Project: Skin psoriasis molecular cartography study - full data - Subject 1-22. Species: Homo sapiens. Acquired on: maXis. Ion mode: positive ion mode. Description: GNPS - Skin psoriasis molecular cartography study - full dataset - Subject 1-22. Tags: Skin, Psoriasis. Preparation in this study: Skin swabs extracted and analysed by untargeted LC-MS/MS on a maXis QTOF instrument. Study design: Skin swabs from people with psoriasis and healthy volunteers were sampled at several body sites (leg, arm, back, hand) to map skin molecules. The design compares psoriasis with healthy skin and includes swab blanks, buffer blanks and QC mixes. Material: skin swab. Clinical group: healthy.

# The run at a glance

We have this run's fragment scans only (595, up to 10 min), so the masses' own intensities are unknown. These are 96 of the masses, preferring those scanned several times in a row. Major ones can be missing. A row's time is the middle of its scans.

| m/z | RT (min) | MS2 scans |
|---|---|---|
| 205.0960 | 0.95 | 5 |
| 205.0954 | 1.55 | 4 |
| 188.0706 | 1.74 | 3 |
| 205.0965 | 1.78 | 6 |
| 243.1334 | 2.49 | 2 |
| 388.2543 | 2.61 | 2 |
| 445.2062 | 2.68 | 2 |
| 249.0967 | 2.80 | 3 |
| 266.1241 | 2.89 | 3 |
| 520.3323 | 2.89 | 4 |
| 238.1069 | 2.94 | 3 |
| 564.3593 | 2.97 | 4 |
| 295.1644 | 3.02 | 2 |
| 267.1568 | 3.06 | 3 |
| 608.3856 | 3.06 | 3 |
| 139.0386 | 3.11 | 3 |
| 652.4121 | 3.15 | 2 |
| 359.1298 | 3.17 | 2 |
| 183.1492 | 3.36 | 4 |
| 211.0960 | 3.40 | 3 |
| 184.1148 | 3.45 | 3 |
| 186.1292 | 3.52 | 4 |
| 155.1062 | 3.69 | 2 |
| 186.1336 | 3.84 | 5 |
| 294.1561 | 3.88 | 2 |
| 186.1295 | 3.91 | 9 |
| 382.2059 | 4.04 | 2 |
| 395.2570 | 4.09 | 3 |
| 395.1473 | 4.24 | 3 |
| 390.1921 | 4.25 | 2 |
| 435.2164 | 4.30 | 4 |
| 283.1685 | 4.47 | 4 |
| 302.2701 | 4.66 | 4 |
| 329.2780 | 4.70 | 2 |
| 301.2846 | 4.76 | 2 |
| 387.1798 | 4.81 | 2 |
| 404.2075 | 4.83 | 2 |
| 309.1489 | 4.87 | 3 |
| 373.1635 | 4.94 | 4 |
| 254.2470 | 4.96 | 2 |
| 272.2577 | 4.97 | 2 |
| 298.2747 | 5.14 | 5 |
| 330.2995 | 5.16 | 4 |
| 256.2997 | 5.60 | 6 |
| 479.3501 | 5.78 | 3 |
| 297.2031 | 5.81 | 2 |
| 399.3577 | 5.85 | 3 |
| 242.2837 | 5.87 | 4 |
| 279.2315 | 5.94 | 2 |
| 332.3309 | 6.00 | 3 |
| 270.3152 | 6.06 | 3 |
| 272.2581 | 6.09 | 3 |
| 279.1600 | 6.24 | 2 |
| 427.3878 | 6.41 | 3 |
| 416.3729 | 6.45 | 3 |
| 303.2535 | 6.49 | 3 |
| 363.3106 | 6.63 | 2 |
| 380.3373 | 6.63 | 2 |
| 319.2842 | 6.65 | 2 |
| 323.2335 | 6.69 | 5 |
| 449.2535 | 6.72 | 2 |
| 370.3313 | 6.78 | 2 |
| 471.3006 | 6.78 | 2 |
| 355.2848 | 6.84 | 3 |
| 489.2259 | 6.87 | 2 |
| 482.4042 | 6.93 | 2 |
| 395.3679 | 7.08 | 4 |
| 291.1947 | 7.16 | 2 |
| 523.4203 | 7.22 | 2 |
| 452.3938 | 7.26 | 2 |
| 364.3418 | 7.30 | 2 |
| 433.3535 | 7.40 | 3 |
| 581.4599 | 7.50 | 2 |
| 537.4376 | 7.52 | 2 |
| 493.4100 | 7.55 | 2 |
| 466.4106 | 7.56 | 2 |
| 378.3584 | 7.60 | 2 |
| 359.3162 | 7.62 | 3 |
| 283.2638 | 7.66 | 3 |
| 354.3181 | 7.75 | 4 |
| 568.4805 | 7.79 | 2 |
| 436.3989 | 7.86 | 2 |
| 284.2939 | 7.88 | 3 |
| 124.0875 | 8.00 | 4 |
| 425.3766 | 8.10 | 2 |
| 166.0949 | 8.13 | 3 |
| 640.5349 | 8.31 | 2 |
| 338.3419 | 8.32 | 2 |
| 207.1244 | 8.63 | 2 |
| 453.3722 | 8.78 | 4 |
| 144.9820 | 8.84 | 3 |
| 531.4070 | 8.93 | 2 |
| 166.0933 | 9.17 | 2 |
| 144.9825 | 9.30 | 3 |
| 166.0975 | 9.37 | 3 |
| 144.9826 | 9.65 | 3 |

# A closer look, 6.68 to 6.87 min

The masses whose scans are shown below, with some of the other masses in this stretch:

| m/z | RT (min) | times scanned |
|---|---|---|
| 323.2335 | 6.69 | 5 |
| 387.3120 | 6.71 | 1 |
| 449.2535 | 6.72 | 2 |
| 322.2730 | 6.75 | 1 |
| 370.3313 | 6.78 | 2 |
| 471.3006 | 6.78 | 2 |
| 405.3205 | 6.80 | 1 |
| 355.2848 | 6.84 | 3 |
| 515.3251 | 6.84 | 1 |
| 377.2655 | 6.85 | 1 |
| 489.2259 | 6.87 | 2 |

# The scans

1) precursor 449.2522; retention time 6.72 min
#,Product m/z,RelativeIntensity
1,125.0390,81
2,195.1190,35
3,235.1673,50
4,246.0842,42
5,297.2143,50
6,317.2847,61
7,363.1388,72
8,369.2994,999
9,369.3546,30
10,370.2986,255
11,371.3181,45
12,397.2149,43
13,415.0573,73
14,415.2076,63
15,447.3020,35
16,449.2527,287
Likely formula C20H42O7S ([M+Na]+, ion C20H42NaO7S+).
Possible structures for C20H42O7S [M+Na]+ (probability): 2-[2-(2-tetradecoxyethoxy)ethoxy]ethyl hydrogen sulfate, CCCCCCCCCCCCCCOCCOCCOCCOS(=O)(=O)O, p=0.47 | something else, p=0.53

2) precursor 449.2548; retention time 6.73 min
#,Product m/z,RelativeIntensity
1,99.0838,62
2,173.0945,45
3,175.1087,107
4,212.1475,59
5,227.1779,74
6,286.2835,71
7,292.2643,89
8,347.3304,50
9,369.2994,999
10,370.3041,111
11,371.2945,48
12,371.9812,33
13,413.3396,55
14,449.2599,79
Losses from the precursor: SO3 to 369.2994. Likely 2-[2-(2-tetradecoxyethoxy)ethoxy]ethyl hydrogen sulfate, CCCCCCCCCCCCCCOCCOCCOCCOS(=O)(=O)O or a close isomer (C20H42O7S, [M+Na]+). Class: Organic sulfuric acids and derivatives.

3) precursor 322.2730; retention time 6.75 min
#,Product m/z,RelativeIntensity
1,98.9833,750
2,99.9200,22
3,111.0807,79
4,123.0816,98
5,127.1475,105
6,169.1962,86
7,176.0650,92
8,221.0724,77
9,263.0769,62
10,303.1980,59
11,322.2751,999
Composition C20H36NO2+; not identified further. This scan alone may not settle the call.

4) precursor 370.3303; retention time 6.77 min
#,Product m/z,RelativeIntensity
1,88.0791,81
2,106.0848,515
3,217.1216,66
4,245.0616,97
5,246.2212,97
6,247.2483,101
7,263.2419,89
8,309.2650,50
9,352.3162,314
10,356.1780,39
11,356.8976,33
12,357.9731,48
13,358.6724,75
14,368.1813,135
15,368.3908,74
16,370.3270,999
Not annotated.

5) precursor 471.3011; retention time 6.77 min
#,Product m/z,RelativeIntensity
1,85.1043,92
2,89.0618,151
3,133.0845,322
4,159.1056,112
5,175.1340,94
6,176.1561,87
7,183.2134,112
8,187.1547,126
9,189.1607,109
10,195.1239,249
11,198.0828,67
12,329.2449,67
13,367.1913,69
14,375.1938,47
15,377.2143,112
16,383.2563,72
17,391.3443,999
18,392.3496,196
Losses from the precursor: SO3 to 391.3443. Ion formula probably C22H47O8S+. This scan alone may not settle the call.
Possible structures for C22H46O8S [M+H]+ (probability): CCCCCCCCCCCCCCOCCOCCOCCOCCOS(=O)(=O)O, p=0.27 | CCCCCCCCCCCCOCCOCCOCCOCC(CC)OS(=O)(=O)O, p=0.09 | CCCCCCCCCCOCCCOCCCOCCCOCCCOS(=O)(=O)O, p=0.04 | something else, p=0.60

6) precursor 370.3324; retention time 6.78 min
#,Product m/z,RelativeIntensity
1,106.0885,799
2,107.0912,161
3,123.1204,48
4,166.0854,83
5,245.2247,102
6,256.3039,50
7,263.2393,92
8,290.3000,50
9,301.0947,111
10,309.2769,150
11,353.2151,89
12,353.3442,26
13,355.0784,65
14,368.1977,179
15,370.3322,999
Ion formula probably C22H44NO3+.

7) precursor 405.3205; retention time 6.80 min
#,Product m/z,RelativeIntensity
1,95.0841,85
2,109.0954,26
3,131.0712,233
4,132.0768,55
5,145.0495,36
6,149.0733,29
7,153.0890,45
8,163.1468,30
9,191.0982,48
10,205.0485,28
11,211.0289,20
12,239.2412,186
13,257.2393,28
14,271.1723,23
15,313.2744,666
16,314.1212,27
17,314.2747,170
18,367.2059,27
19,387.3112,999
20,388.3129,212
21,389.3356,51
Losses from the precursor: H2O to 387.3112. Likely formula C22H44O6 ([M+H]+, ion C22H45O6+). Class: Glycerolipids. This scan alone may not settle the call.

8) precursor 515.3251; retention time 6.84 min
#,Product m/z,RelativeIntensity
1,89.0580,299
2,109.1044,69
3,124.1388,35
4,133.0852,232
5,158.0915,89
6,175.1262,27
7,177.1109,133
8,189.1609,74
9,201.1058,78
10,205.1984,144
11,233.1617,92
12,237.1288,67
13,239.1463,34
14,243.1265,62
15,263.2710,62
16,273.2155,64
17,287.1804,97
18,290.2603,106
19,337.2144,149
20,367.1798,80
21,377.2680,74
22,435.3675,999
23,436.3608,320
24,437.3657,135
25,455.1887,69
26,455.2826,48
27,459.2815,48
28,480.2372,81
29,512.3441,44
Losses from the precursor: SO3 to 435.3675. [M+H]+ of C24H50O9S; a weak lead is CCCCCCCCCCCCCCOCCOCCOCCOCCOCCOS(=O)(=O)O or something close to it. Class: Organic sulfuric acids and derivatives. This scan alone may not settle the call.

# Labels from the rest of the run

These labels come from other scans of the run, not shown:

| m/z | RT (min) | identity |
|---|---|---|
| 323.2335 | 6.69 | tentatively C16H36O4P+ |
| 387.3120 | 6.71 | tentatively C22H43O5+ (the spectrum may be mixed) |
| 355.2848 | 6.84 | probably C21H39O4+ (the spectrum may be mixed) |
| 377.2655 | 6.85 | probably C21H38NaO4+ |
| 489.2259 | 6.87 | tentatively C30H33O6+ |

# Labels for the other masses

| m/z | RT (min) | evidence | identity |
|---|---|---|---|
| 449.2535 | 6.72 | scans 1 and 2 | likely 2-[2-(2-tetradecoxyethoxy)ethoxy]ethyl hydrogen sulfate or an isomer, C20H42O7S [M+Na]+, usually a lab contaminant |
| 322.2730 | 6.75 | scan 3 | probably C20H36NO2+ |
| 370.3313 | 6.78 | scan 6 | tentatively C22H44NO3+ |
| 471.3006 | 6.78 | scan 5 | tentatively C22H47O8S+ |
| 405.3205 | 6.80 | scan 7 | probably C22H44O6 [M+H]+ |
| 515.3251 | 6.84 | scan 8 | tentatively CCCCCCCCCCCCCCOCCOCCOCCOCCOCCOS(=O)(=O)O or an isomer, C24H50O9S [M+H]+, usually a lab contaminant |